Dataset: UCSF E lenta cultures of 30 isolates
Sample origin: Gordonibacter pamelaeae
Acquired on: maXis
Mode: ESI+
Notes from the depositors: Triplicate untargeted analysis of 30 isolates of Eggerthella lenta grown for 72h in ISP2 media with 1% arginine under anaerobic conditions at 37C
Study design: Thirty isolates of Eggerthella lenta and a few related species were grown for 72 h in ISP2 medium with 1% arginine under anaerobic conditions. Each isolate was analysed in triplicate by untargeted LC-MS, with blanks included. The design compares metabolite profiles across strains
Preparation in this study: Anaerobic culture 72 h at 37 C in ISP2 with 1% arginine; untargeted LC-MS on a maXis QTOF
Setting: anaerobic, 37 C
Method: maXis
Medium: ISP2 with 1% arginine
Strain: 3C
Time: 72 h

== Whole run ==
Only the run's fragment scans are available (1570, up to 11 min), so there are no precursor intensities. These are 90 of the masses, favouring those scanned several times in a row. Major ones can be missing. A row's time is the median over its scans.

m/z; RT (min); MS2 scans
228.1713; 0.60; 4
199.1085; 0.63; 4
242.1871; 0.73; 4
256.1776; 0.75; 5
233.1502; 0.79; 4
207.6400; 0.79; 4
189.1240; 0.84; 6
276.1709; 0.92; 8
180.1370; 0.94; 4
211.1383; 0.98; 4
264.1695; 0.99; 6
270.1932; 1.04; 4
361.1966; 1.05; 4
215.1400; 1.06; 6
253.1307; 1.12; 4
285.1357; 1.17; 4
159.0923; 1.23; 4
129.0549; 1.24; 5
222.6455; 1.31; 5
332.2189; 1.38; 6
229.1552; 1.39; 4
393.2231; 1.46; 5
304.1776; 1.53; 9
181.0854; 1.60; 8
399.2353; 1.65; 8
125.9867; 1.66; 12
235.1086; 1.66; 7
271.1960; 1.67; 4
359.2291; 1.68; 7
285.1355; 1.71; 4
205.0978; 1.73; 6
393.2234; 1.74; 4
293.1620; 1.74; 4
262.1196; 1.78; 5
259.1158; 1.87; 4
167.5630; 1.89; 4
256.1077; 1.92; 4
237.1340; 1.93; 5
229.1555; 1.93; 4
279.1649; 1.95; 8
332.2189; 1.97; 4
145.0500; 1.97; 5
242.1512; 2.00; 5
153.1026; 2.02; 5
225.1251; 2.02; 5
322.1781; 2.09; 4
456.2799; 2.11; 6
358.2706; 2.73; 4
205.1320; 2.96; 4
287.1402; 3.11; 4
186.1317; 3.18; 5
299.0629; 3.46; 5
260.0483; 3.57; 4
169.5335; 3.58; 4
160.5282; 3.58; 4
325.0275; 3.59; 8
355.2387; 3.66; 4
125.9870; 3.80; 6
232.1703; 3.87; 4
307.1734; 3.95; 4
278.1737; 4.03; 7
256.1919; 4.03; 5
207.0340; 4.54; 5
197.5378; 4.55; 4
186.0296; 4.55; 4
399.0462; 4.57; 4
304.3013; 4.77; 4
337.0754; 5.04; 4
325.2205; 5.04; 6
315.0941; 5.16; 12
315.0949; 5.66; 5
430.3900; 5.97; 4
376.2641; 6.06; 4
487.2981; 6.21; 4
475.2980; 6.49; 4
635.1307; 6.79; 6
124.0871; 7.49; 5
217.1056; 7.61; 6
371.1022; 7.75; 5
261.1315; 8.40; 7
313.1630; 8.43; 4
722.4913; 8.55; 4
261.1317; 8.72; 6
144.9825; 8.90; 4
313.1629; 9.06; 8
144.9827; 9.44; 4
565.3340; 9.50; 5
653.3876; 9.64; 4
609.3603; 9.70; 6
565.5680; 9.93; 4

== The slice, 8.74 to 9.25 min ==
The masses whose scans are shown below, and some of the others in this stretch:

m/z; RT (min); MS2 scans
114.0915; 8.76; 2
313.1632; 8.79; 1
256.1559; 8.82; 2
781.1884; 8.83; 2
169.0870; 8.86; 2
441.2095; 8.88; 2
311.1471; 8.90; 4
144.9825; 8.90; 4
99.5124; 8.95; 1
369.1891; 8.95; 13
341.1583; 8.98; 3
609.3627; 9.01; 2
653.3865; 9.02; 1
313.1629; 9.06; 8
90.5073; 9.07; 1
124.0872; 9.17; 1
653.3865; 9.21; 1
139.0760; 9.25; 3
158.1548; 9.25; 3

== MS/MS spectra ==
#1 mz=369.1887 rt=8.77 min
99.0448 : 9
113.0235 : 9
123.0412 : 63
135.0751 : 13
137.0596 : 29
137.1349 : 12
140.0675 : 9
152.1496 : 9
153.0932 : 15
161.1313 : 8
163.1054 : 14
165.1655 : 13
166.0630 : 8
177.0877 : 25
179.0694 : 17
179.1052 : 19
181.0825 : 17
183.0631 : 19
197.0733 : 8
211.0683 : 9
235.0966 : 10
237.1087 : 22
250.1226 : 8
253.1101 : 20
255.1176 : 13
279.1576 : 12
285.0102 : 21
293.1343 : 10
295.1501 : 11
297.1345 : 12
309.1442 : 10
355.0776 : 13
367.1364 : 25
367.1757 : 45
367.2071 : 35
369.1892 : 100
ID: Fragments with one fitting formula: 113.0235 C5H5O3+, 99.0448 C5H7O2+. No confident formula. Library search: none.

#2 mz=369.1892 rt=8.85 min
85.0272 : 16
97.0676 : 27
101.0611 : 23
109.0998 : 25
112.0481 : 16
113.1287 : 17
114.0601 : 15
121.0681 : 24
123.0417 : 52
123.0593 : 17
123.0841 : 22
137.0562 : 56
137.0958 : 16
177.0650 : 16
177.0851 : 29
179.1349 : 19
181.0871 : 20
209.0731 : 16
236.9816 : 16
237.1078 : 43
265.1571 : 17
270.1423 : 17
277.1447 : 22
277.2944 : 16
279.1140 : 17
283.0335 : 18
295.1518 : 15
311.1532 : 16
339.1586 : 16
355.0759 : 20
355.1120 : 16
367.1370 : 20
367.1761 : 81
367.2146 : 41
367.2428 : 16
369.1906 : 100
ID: Ion formula probably C19H29O7+. The call may need more than this one scan. Much of the strong signal is not assigned to this ion.

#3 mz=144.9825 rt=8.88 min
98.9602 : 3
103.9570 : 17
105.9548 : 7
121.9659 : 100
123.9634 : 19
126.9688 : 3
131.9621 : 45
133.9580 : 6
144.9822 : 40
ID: Reads as inorganic or metal-containing ion. (p = 0.80)

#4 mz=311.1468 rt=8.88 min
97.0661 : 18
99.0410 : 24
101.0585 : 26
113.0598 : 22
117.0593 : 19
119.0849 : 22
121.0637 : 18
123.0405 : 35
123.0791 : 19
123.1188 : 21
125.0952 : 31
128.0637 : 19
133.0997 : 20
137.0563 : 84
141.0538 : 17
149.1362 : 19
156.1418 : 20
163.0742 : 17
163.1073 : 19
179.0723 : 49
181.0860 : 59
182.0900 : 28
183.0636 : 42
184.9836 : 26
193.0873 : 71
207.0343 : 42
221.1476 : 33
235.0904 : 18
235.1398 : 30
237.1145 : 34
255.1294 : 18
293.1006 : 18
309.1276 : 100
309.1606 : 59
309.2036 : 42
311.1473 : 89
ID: Ion formula probably C14H24NaO6+. A better scan would help confirm this.

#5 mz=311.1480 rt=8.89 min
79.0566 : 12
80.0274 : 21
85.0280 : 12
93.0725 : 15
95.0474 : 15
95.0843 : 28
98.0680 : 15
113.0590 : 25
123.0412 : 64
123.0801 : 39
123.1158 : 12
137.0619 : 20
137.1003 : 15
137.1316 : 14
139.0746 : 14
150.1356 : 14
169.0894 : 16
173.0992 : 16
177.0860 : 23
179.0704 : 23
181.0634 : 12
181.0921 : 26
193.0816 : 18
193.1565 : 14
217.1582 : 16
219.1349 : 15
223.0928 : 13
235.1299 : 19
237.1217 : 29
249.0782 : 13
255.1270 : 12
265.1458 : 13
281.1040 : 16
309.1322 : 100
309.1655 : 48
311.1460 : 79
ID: Ion formula probably C14H24NaO6+. A better scan would help confirm this.

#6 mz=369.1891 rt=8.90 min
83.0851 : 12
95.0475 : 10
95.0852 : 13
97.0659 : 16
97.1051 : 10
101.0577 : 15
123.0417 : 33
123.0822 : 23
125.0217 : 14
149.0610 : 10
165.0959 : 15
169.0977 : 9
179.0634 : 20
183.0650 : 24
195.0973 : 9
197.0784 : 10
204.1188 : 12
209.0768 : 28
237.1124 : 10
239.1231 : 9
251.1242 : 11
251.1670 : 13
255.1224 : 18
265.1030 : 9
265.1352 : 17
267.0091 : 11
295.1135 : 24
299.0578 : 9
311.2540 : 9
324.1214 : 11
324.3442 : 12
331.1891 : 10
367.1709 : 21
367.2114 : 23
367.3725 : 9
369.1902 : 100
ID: Ion formula probably C19H29O7+. The call may need more than this one scan.

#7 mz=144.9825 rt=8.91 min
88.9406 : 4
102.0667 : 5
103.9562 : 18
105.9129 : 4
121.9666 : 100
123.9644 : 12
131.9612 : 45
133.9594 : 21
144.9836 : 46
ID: Reads as inorganic or metal-containing ion. (p = 0.80)

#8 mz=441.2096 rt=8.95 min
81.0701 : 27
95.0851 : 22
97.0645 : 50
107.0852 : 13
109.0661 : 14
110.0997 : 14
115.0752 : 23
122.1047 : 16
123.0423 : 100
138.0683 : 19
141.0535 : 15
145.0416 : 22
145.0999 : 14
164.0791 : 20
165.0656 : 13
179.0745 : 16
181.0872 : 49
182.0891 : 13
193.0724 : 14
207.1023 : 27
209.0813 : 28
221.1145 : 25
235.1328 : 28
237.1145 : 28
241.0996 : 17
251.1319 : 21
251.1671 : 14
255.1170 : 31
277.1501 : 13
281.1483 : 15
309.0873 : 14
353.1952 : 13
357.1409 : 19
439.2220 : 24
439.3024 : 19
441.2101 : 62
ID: Fragments with one fitting formula: 107.0852 C8H11+, 95.0851 C7H11+, 81.0701 C6H9+. No confident formula. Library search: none.

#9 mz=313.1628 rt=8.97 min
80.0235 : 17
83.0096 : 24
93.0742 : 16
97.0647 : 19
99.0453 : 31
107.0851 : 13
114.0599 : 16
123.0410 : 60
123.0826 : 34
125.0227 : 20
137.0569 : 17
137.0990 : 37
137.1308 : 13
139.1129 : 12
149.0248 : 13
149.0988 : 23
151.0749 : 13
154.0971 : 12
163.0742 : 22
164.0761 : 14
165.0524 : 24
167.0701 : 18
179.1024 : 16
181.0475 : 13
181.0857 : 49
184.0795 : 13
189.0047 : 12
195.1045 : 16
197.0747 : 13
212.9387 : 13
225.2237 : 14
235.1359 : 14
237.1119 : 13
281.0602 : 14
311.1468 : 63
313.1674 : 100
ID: Mass differences fit C6H8O6 to 137.1308. Fragments with one fitting formula: 154.0971 C7H12N3O+, 139.1129 C9H15O+, 107.0851 C8H11+, 80.0235 C3H2N3+. No confident formula. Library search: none.

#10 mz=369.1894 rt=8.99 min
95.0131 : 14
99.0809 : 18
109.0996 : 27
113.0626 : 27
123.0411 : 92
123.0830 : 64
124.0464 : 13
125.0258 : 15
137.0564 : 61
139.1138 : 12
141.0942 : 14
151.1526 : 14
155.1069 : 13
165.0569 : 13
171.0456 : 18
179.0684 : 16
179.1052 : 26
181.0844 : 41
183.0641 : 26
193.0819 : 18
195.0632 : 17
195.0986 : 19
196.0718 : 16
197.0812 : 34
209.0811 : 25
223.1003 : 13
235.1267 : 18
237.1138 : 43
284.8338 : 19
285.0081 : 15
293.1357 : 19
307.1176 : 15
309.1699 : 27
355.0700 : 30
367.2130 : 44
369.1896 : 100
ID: Ion formula probably C19H29O7+. The call may need more than this one scan.

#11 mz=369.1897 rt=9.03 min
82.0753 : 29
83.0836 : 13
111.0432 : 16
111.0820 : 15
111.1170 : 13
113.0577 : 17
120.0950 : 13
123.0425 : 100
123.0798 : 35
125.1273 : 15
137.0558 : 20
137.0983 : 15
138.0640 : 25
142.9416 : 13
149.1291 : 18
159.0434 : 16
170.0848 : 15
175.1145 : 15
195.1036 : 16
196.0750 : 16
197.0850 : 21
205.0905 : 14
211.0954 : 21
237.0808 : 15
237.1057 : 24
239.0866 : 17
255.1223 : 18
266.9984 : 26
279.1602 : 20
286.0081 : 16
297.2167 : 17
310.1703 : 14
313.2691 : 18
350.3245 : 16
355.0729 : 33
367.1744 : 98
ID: Fragments with one fitting formula: 111.1170 C8H15+. No confident formula. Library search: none.

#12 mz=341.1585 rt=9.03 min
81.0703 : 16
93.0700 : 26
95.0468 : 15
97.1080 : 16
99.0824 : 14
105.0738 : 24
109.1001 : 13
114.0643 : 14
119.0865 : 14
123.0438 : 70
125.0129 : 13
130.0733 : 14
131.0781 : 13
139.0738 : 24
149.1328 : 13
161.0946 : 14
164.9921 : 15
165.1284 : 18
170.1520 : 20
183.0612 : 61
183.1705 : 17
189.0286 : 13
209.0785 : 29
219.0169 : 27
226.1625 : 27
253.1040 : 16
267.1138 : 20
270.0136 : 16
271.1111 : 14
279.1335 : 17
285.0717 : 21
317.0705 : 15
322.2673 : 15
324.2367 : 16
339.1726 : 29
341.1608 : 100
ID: Ion formula probably C16H22N4NaO3+. Another ion of the same compound would help confirm this. (p = 0.70).
Assigned peaks:
81.0703 C6H9+
93.0700 C7H9+
95.0468 C4H8NaO+
119.0865 C9H11+
123.0438 C7H7O2+
139.0738 C6H12NaO2+
149.1328 C11H17+
161.0946 C9H14NaO+
165.1284 C11H17O+
189.0286 C7H6N2NaO3+
267.1138 C16H15N2O2+
279.1335 C15H18N3NaO+•
341.1608 C16H22N4NaO3+ (precursor)

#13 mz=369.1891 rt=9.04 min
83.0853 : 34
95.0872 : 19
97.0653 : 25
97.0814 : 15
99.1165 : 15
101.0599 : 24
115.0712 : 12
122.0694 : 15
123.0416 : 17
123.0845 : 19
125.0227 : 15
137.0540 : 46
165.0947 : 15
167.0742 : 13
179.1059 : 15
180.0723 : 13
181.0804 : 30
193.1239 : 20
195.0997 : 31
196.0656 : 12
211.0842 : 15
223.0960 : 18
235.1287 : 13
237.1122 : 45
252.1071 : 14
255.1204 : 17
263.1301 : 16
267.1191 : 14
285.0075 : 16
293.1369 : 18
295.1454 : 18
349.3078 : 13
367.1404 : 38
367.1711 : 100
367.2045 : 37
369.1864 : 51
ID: Fragments with one fitting formula: 99.1165 C7H15+, 97.0653 C6H9O+, 83.0853 C6H11+. No confident formula. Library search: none.

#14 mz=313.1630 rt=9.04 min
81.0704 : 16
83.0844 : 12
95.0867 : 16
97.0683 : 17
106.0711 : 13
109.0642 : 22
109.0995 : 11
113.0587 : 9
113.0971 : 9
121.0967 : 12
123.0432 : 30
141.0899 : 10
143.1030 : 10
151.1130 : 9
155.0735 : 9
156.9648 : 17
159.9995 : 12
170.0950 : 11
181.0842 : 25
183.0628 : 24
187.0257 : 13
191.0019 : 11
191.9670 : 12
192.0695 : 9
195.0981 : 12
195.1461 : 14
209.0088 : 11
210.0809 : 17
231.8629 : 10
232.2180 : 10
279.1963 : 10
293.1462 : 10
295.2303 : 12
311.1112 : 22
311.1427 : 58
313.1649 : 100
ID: Ion formula probably C14H26NaO6+. The call may need more than this one scan.

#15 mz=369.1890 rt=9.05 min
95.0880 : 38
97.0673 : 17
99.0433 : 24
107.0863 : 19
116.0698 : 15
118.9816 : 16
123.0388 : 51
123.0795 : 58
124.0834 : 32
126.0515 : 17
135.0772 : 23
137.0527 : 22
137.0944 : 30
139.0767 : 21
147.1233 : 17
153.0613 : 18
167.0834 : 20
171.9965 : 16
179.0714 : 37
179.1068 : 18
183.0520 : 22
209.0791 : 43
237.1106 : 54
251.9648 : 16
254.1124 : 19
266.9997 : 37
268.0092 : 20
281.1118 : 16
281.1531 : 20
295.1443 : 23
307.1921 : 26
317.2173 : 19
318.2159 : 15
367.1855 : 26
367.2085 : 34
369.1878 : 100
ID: Fragments with one fitting formula: 147.1233 C5H15N4O+, 107.0863 C8H11+. No confident formula. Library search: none.

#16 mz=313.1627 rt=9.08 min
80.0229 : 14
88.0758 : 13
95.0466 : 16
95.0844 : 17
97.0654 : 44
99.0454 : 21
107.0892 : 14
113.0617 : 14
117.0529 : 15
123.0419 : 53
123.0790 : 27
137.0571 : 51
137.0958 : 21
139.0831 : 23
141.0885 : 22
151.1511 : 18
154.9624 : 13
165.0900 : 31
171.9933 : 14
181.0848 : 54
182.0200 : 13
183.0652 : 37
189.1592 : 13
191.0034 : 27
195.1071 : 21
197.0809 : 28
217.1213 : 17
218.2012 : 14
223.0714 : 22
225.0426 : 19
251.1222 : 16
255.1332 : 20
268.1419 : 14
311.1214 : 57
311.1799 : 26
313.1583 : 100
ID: Mass differences fit CH3NO to 268.1419. Fragments with one fitting formula: 97.0654 C6H9O+, 88.0758 C4H10NO+. No confident formula. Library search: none.

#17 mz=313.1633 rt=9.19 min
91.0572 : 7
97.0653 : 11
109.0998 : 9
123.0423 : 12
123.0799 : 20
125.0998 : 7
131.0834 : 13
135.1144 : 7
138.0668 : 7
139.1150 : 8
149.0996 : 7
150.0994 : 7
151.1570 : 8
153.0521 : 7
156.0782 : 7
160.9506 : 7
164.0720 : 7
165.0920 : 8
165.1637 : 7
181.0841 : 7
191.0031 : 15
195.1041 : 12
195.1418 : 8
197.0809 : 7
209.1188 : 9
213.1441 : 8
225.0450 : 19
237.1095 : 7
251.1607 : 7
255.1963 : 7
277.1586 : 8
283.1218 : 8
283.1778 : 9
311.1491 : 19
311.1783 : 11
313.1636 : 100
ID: Ion formula probably C14H26NaO6+. The call may need more than this one scan.

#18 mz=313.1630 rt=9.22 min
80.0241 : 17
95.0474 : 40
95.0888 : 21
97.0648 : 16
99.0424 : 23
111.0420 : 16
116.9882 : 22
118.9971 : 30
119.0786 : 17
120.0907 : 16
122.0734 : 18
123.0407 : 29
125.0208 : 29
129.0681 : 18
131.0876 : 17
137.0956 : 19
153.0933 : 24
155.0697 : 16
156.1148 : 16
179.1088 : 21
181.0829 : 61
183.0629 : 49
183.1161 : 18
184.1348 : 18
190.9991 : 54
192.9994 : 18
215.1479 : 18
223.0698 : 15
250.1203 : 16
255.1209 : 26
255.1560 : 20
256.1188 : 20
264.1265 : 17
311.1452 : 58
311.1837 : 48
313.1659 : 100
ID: Fragments with one fitting formula: 80.0241 C3H2N3+. No confident formula. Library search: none.

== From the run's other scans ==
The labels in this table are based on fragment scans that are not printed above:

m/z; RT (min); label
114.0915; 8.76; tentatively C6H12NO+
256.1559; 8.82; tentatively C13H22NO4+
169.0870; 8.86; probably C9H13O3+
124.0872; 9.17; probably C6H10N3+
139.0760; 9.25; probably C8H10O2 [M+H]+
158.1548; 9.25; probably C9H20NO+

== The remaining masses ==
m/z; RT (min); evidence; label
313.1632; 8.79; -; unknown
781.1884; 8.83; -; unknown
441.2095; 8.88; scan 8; unknown
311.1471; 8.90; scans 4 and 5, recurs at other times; tentatively C14H24NaO6+ (perhaps background, or a peak's tail)
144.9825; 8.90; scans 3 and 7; probably an inorganic or metal-containing ion
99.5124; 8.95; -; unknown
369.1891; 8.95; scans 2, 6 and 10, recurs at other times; tentatively C19H29O7+ (the spectrum may be mixed) (perhaps background, or a peak's tail)
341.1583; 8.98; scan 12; tentatively C16H22N4NaO3+
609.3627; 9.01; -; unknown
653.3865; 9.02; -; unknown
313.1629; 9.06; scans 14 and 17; tentatively C14H26NaO6+
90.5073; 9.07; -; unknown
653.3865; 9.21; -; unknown